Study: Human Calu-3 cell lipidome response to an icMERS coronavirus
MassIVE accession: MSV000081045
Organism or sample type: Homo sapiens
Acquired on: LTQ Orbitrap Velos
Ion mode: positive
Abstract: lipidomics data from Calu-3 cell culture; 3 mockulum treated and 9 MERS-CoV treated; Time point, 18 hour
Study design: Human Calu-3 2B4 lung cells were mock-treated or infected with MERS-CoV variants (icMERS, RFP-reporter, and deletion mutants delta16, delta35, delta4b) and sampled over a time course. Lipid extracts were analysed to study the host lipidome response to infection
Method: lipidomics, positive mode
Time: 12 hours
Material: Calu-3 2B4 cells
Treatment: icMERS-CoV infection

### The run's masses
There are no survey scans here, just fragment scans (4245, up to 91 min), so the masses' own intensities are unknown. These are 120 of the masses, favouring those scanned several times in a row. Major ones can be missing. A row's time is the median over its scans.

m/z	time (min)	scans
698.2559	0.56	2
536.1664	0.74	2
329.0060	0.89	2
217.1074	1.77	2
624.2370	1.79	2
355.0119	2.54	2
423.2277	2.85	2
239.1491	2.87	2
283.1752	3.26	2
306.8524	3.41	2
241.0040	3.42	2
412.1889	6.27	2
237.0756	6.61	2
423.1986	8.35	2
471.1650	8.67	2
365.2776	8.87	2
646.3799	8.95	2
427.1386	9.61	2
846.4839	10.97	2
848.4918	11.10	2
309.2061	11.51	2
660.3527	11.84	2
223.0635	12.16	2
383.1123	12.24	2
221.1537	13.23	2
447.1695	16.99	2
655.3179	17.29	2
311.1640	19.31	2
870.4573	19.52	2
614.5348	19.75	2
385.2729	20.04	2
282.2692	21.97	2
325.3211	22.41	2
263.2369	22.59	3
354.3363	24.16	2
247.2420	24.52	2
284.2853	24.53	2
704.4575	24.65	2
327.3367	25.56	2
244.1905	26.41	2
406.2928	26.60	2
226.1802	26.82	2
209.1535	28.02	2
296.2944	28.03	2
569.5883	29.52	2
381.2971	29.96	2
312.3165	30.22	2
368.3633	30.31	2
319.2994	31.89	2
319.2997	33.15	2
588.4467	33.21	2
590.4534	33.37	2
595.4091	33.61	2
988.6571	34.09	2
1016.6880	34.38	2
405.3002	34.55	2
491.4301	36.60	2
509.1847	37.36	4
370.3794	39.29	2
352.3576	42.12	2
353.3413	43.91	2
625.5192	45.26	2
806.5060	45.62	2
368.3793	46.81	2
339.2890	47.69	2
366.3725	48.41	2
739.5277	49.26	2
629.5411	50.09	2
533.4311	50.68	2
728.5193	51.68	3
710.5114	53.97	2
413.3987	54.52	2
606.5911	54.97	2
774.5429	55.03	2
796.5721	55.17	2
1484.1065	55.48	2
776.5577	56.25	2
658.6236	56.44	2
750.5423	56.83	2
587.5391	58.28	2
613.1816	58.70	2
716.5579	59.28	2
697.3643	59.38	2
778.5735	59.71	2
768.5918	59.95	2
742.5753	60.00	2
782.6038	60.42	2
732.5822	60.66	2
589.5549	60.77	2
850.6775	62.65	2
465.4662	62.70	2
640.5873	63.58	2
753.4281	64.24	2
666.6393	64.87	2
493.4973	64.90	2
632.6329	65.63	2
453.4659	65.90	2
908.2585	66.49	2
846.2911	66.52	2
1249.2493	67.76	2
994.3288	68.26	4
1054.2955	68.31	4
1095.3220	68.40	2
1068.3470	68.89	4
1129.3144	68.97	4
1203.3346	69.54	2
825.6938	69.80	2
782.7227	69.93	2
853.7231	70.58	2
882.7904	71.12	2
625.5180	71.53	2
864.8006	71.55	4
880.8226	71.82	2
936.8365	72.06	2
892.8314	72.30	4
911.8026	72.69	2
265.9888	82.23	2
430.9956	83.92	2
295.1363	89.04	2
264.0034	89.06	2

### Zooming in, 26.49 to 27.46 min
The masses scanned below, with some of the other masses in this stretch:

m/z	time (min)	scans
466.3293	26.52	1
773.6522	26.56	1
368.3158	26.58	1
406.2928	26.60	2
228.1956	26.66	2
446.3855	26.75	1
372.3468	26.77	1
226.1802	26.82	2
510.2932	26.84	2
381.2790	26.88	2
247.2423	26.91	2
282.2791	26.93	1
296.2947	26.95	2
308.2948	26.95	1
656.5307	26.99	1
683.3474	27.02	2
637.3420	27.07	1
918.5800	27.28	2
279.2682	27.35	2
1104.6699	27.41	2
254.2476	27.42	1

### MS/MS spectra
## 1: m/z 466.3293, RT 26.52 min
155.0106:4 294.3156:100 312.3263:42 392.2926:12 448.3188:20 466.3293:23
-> Likely formula C23H48NO6P ([M+H]+, ion C23H49NO6P+). Class: Glycerophospholipids.
Fragment ions: m/z 466.3293 C23H49NO6P+ (precursor); m/z 448.3188 C23H47NO5P+ (loss of H2O); m/z 392.2926 C20H43NO4P+ (loss of C3H6O2); m/z 312.3263 C20H42NO+ (loss of C3H7O5P); m/z 294.3156 C20H40N+ (loss of C3H9O6P); m/z 155.0106 C3H8O5P+

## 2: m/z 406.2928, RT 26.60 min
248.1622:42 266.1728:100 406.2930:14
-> Best ion formula, uncertain: C22H41NNaO4+.
Fragment ions: m/z 406.2930 C22H41NNaO4+ (precursor); m/z 266.1728 C13H25NNaO3+ (loss of C9H16O); m/z 248.1622 C13H23NNaO2+ (loss of C9H18O2)

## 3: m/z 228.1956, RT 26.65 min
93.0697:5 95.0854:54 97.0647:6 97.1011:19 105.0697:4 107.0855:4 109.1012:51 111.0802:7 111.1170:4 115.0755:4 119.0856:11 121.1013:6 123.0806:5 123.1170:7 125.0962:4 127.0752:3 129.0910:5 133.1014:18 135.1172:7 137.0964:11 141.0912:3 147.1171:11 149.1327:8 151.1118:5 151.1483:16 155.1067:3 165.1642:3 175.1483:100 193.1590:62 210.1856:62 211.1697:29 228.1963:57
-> Composition C13H26NO2+; not identified further. Class: Fatty Acyls.
Fragment ions: m/z 228.1963 C13H26NO2+ (precursor); m/z 211.1697 C13H23O2+ (loss of NH3); m/z 210.1856 C13H24NO+ (loss of H2O); m/z 193.1590 C13H21O+ (loss of H2O + NH3); m/z 175.1483 C13H19+ (loss of 2 H2O + NH3); m/z 151.1483 C11H19+ (loss of C2H7NO2); m/z 151.1118 C10H15O+; m/z 149.1327 C11H17+; m/z 147.1171 C11H15+; m/z 135.1172 C10H15+; m/z 133.1014 C10H13+; m/z 129.0910 C7H13O2+ (loss of C6H13N); m/z 123.1170 C9H15+ (loss of C4H11NO2); m/z 123.0806 C8H11O+; m/z 121.1013 C9H13+; m/z 119.0856 C9H11+; m/z 111.1170 C8H15+ (loss of C5H11NO2); m/z 111.0802 C7H11O+ (loss of C6H15NO); m/z 109.1012 C8H13+ (loss of C5H13NO2); m/z 97.1011 C7H13+ (loss of C6H13NO2); m/z 97.0647 C6H9O+ (loss of C7H17NO); m/z 95.0854 C7H11+ (loss of C6H15NO2); m/z 93.0697 C7H9+

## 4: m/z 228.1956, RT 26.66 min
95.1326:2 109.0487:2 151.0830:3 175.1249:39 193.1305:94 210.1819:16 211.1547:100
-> Best ion formula, uncertain: C13H26NO2+. A better scan would help confirm this. Some main peaks are unassigned, so the spectrum may be mixed.

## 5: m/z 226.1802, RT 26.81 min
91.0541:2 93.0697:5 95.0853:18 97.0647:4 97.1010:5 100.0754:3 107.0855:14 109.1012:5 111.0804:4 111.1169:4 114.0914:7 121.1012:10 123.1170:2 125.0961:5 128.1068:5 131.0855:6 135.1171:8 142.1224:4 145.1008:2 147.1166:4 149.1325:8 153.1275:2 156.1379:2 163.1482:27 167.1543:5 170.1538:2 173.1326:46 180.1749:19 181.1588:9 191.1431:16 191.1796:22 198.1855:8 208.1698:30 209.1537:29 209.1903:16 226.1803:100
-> Composition C13H24NO2+; not identified further.
Fragment ions: m/z 226.1803 C13H24NO2+ (precursor); m/z 209.1537 C13H21O2+ (loss of NH3); m/z 208.1698 C13H22NO+ (loss of H2O); m/z 198.1855 C12H24NO+ (loss of CO); m/z 191.1431 C13H19O+ (loss of H2O + NH3); m/z 181.1588 C12H21O+ (loss of CH3NO); m/z 180.1749 C12H22N+ (loss of CH2O2); m/z 173.1326 C13H17+ (loss of 2 H2O + NH3); m/z 163.1482 C12H19+ (loss of CH5NO2); m/z 156.1379 C9H18NO+ (loss of C4H6O); m/z 153.1275 C10H17O+ (loss of C3H7NO); m/z 149.1325 C11H17+ (loss of C2H7NO2); m/z 147.1166 C11H15+; m/z 142.1224 C8H16NO+ (loss of C5H8O); m/z 135.1171 C10H15+ (loss of C3H9NO2); m/z 131.0855 C10H11+; m/z 128.1068 C7H14NO+ (loss of C6H10O); m/z 125.0961 C8H13O+ (loss of C5H11NO); m/z 123.1170 C9H15+ (loss of C4H9NO2); m/z 121.1012 C9H13+ (loss of C4H11NO2); m/z 114.0914 C6H12NO+ (loss of C7H12O); m/z 111.1169 C8H15+ (loss of C5H9NO2); m/z 111.0804 C7H11O+ (loss of C6H13NO); m/z 109.1012 C8H13+ (loss of C5H11NO2); m/z 107.0855 C8H11+ (loss of C5H13NO2); m/z 100.0754 C5H10NO+ (loss of C8H14O); m/z 97.1010 C7H13+ (loss of C6H11NO2); m/z 97.0647 C6H9O+ (loss of C7H15NO); m/z 95.0853 C7H11+ (loss of C6H13NO2); m/z 93.0697 C7H9+ (loss of C6H15NO2); m/z 91.0541 C7H7+

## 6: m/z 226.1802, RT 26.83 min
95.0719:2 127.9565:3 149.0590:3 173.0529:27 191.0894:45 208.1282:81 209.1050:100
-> Composition C13H24NO2+; not identified further. A better scan would help confirm this. Some main peaks are unassigned, so the spectrum may be mixed.

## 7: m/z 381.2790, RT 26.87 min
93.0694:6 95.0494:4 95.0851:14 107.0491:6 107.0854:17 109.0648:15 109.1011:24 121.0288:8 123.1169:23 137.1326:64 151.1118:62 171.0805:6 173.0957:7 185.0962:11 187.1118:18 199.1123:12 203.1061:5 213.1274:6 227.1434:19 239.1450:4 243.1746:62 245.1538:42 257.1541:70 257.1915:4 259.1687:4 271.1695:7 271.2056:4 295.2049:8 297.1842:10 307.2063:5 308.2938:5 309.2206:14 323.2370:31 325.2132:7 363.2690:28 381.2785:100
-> Best ion formula, uncertain: C26H37O2+.
Fragment ions: m/z 381.2785 C26H37O2+ (precursor); m/z 363.2690 C26H35O+ (loss of H2O); m/z 323.2370 C23H31O+ (loss of C3H6O); m/z 309.2206 C22H29O+ (loss of C4H8O); m/z 307.2063 C22H27O+ (loss of C4H10O); m/z 297.1842 C20H25O2+ (loss of C6H12); m/z 295.2049 C21H27O+ (loss of C5H10O); m/z 271.2056 C19H27O+ (loss of C7H10O); m/z 271.1695 C18H23O2+ (loss of C8H14); m/z 259.1687 C17H23O2+ (loss of C9H14); m/z 257.1541 C17H21O2+ (loss of C9H16); m/z 245.1538 C16H21O2+ (loss of C10H16); m/z 243.1746 C17H23O+ (loss of C9H14O); m/z 227.1434 C16H19O+ (loss of C10H18O); m/z 213.1274 C15H17O+ (loss of C11H20O); m/z 203.1061 C13H15O2+ (loss of C13H22); m/z 199.1123 C14H15O+ (loss of C12H22O); m/z 187.1118 C13H15O+ (loss of C13H22O); m/z 185.0962 C13H13O+ (loss of C13H24O); m/z 173.0957 C12H13O+; m/z 171.0805 C12H11O+; m/z 151.1118 C10H15O+; m/z 137.1326 C10H17+; m/z 123.1169 C9H15+; m/z 121.0288 C7H5O2+; m/z 109.1011 C8H13+; m/z 109.0648 C7H9O+; m/z 107.0854 C8H11+; m/z 107.0491 C7H7O+; m/z 95.0851 C7H11+; m/z 95.0494 C6H7O+; m/z 93.0694 C7H9+

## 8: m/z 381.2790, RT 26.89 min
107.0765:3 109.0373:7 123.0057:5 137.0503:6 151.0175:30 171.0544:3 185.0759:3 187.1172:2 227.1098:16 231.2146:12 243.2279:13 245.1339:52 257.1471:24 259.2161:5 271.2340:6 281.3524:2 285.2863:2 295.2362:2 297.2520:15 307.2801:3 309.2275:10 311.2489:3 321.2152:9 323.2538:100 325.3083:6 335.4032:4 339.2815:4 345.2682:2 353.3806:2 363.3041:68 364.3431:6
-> Best ion formula, uncertain: C26H37O2+. A better scan would help confirm this. Some main peaks are unassigned, so the spectrum may be mixed.

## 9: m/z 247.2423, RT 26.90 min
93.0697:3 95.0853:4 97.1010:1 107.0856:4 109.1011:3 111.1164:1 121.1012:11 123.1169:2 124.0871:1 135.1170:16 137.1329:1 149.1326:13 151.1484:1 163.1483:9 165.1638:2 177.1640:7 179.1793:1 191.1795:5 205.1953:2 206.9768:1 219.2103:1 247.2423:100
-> Composition C18H31+; not identified further. Possibly formed in the source.
Fragment ions: m/z 247.2423 C18H31+ (precursor); m/z 205.1953 C15H25+ (loss of C3H6); m/z 191.1795 C14H23+ (loss of C4H8); m/z 179.1793 C13H23+ (loss of C5H8); m/z 177.1640 C13H21+ (loss of C5H10); m/z 165.1638 C12H21+ (loss of C6H10); m/z 163.1483 C12H19+ (loss of C6H12); m/z 151.1484 C11H19+ (loss of C7H12); m/z 149.1326 C11H17+ (loss of C7H14); m/z 137.1329 C10H17+ (loss of C8H14); m/z 135.1170 C10H15+ (loss of C8H16); m/z 123.1169 C9H15+ (loss of C9H16); m/z 121.1012 C9H13+ (loss of C9H18); m/z 109.1011 C8H13+ (loss of C10H18); m/z 107.0856 C8H11+ (loss of C10H20); m/z 97.1010 C7H13+ (loss of C11H18); m/z 95.0853 C7H11+ (loss of C11H20); m/z 93.0697 C7H9+ (loss of C11H22)

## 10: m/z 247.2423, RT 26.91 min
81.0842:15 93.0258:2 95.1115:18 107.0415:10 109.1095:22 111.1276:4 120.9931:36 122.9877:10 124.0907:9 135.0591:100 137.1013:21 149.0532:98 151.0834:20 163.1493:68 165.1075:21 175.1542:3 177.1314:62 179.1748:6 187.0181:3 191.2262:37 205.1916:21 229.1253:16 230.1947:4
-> Composition C18H31+; not identified further. A better scan would help confirm this. Some main peaks are unassigned, so the spectrum may be mixed.

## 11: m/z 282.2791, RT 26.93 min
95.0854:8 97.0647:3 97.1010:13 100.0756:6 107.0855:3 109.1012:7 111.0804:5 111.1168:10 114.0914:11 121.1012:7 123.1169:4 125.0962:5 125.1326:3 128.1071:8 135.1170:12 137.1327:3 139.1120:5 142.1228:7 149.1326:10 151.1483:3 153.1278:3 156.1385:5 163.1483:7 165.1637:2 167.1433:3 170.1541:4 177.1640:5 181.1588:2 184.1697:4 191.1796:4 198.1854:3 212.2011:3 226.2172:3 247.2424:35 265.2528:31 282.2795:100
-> A weak lead: FA 18:1 amide, C18H35NO, [M+H]+.
Fragment ions: m/z 282.2795 C18H36NO+ (precursor); m/z 265.2528 C18H33O+ (loss of NH3); m/z 247.2424 C18H31+ (loss of H2O + NH3); m/z 226.2172 C14H28NO+ (loss of C4H8); m/z 212.2011 C13H26NO+ (loss of C5H10); m/z 198.1854 C12H24NO+ (loss of C6H12); m/z 184.1697 C11H22NO+ (loss of C7H14); m/z 181.1588 C12H21O+ (loss of C6H15N); m/z 170.1541 C10H20NO+ (loss of C8H16); m/z 167.1433 C11H19O+ (loss of C7H17N); m/z 165.1637 C12H21+ (loss of C6H15NO); m/z 156.1385 C9H18NO+ (loss of C9H18); m/z 153.1278 C10H17O+ (loss of C8H19N); m/z 151.1483 C11H19+ (loss of C7H17NO); m/z 149.1326 C11H17+; m/z 142.1228 C8H16NO+ (loss of C10H20); m/z 139.1120 C9H15O+ (loss of C9H21N); m/z 137.1327 C10H17+ (loss of C8H19NO); m/z 135.1170 C10H15+; m/z 128.1071 C7H14NO+ (loss of C11H22); m/z 125.1326 C9H17+ (loss of C9H19NO); m/z 125.0962 C8H13O+ (loss of C10H23N); m/z 123.1169 C9H15+ (loss of C9H21NO); m/z 121.1012 C9H13+; m/z 114.0914 C6H12NO+ (loss of C12H24); m/z 111.1168 C8H15+ (loss of C10H21NO); m/z 111.0804 C7H11O+ (loss of C11H25N); m/z 109.1012 C8H13+ (loss of C10H23NO); m/z 107.0855 C8H11+; m/z 100.0756 C5H10NO+ (loss of C13H26); m/z 97.1010 C7H13+ (loss of C11H23NO); m/z 97.0647 C6H9O+ (loss of C12H27N); m/z 95.0854 C7H11+ (loss of C11H25NO)

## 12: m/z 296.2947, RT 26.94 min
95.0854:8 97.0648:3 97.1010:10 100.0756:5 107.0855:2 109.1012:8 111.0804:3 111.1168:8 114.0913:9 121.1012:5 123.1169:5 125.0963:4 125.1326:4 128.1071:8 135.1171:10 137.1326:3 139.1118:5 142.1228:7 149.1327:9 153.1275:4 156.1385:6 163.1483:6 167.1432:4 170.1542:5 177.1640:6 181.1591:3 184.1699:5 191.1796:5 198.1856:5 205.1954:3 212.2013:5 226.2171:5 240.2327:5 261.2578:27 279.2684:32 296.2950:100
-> Composition C19H38NO+; not identified further.
Fragment ions: m/z 296.2950 C19H38NO+ (precursor); m/z 279.2684 C19H35O+ (loss of NH3); m/z 261.2578 C19H33+ (loss of H2O + NH3); m/z 240.2327 C15H30NO+ (loss of C4H8); m/z 226.2171 C14H28NO+ (loss of C5H10); m/z 212.2013 C13H26NO+ (loss of C6H12); m/z 198.1856 C12H24NO+ (loss of C7H14); m/z 184.1699 C11H22NO+ (loss of C8H16); m/z 181.1591 C12H21O+ (loss of C7H17N); m/z 170.1542 C10H20NO+ (loss of C9H18); m/z 167.1432 C11H19O+ (loss of C8H19N); m/z 156.1385 C9H18NO+ (loss of C10H20); m/z 153.1275 C10H17O+ (loss of C9H21N); m/z 149.1327 C11H17+; m/z 142.1228 C8H16NO+ (loss of C11H22); m/z 139.1118 C9H15O+ (loss of C10H23N); m/z 137.1326 C10H17+ (loss of C9H21NO); m/z 135.1171 C10H15+; m/z 128.1071 C7H14NO+ (loss of C12H24); m/z 125.1326 C9H17+ (loss of C10H21NO); m/z 125.0963 C8H13O+ (loss of C11H25N); m/z 123.1169 C9H15+ (loss of C10H23NO); m/z 121.1012 C9H13+; m/z 114.0913 C6H12NO+ (loss of C13H26); m/z 111.1168 C8H15+ (loss of C11H23NO); m/z 111.0804 C7H11O+ (loss of C12H27N); m/z 109.1012 C8H13+ (loss of C11H25NO); m/z 107.0855 C8H11+; m/z 100.0756 C5H10NO+ (loss of C14H28); m/z 97.1010 C7H13+ (loss of C12H25NO); m/z 97.0648 C6H9O+ (loss of C13H29N); m/z 95.0854 C7H11+

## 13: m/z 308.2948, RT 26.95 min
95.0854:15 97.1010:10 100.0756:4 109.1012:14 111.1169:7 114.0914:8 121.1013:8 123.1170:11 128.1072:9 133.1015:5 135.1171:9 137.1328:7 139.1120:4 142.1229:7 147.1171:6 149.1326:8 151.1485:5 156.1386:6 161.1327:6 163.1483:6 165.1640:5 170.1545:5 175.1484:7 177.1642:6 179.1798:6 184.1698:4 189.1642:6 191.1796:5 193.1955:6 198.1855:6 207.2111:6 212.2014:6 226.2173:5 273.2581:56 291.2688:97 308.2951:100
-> Composition C20H38NO+; not identified further.
Fragment ions: m/z 308.2951 C20H38NO+ (precursor); m/z 291.2688 C20H35O+ (loss of NH3); m/z 273.2581 C20H33+ (loss of H2O + NH3); m/z 226.2173 C14H28NO+ (loss of C6H10); m/z 212.2014 C13H26NO+ (loss of C7H12); m/z 207.2111 C15H27+ (loss of C5H11NO); m/z 198.1855 C12H24NO+ (loss of C8H14); m/z 193.1955 C14H25+ (loss of C6H13NO); m/z 191.1796 C14H23+ (loss of C6H15NO); m/z 184.1698 C11H22NO+ (loss of C9H16); m/z 179.1798 C13H23+ (loss of C7H15NO); m/z 177.1642 C13H21+ (loss of C7H17NO); m/z 170.1545 C10H20NO+ (loss of C10H18); m/z 165.1640 C12H21+ (loss of C8H17NO); m/z 163.1483 C12H19+ (loss of C8H19NO); m/z 161.1327 C12H17+; m/z 156.1386 C9H18NO+ (loss of C11H20); m/z 151.1485 C11H19+ (loss of C9H19NO); m/z 149.1326 C11H17+ (loss of C9H21NO); m/z 147.1171 C11H15+; m/z 142.1229 C8H16NO+ (loss of C12H22); m/z 137.1328 C10H17+ (loss of C10H21NO); m/z 135.1171 C10H15+ (loss of C10H23NO); m/z 133.1015 C10H13+; m/z 128.1072 C7H14NO+ (loss of C13H24); m/z 123.1170 C9H15+ (loss of C11H23NO); m/z 121.1013 C9H13+ (loss of C11H25NO); m/z 114.0914 C6H12NO+ (loss of C14H26); m/z 111.1169 C8H15+ (loss of C12H23NO); m/z 109.1012 C8H13+ (loss of C12H25NO); m/z 97.1010 C7H13+; m/z 95.0854 C7H11+

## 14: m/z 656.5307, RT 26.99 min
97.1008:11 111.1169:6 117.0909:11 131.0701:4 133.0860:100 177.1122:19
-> [M+NH4]+ of C34H70O10; a weak lead is CCCCCCCCCCCCCCCCOCCOCCOCCOCCOCCOCCOCCOCCOCCO or something close to it. Class: Organooxygen compounds.
Fragment ions: m/z 117.0909 C6H13O2+; m/z 111.1169 C8H15+; m/z 97.1008 C7H13+

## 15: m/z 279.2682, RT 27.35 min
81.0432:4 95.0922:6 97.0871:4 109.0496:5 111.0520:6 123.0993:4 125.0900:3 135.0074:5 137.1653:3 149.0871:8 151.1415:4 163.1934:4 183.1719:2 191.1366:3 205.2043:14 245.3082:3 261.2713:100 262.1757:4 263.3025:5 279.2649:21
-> Composition C19H35O+; not identified further. A better scan would help confirm this. Some main peaks are unassigned, so the spectrum may be mixed.

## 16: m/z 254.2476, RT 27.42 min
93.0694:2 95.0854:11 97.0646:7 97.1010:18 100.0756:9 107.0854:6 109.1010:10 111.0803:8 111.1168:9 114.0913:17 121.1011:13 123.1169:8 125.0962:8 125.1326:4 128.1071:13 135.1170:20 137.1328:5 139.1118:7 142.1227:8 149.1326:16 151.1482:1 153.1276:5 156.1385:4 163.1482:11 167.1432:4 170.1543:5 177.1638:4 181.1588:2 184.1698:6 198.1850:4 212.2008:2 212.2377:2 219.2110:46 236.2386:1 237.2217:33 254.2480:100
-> Likely formula C16H31NO ([M+H]+, ion C16H32NO+). Class: Fatty Acyls.
Fragment ions: m/z 254.2480 C16H32NO+ (precursor); m/z 237.2217 C16H29O+ (loss of NH3); m/z 219.2110 C16H27+ (loss of H2O + NH3); m/z 198.1850 C12H24NO+ (loss of C4H8); m/z 184.1698 C11H22NO+ (loss of C5H10); m/z 181.1588 C12H21O+ (loss of C4H11N); m/z 177.1638 C13H21+; m/z 170.1543 C10H20NO+ (loss of C6H12); m/z 167.1432 C11H19O+ (loss of C5H13N); m/z 156.1385 C9H18NO+ (loss of C7H14); m/z 153.1276 C10H17O+ (loss of C6H15N); m/z 142.1227 C8H16NO+ (loss of C8H16); m/z 139.1118 C9H15O+ (loss of C7H17N); m/z 137.1328 C10H17+ (loss of C6H15NO); m/z 135.1170 C10H15+; m/z 128.1071 C7H14NO+ (loss of C9H18); m/z 125.1326 C9H17+ (loss of C7H15NO); m/z 125.0962 C8H13O+ (loss of C8H19N); m/z 123.1169 C9H15+ (loss of C7H17NO); m/z 121.1011 C9H13+; m/z 114.0913 C6H12NO+ (loss of C10H20); m/z 111.1168 C8H15+ (loss of C8H17NO); m/z 111.0803 C7H11O+ (loss of C9H21N); m/z 109.1010 C8H13+ (loss of C8H19NO); m/z 107.0854 C8H11+; m/z 100.0756 C5H10NO+ (loss of C11H22); m/z 97.1010 C7H13+ (loss of C9H19NO); m/z 97.0646 C6H9O+ (loss of C10H23N); m/z 95.0854 C7H11+ (loss of C9H21NO); m/z 93.0694 C7H9+

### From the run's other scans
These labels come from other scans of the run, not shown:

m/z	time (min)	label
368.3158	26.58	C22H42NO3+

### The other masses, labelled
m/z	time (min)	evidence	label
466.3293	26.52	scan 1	probably C23H48NO6P [M+H]+
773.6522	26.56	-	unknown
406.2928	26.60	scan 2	tentatively C22H41NNaO4+
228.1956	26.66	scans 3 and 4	C13H26NO2+
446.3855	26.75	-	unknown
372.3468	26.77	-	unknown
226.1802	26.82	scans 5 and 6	C13H24NO2+
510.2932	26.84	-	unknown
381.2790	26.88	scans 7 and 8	tentatively C26H37O2+
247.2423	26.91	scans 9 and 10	C18H31+
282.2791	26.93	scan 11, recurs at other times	tentatively FA 18:1 amide, C18H35NO [M+H]+, usually a lab contaminant (perhaps background, or a peak's tail)
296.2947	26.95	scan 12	C19H38NO+
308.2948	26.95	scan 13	C20H38NO+
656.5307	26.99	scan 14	tentatively CCCCCCCCCCCCCCCCOCCOCCOCCOCCOCCOCCOCCOCCOCCO or an isomer, C34H70O10 [M+NH4]+, usually a lab contaminant
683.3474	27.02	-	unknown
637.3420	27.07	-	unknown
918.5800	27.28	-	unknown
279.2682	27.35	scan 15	probably C19H35O+ (the spectrum may be mixed)
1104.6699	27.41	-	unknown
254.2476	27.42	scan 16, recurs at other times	probably C16H31NO [M+H]+ (perhaps background, or a peak's tail)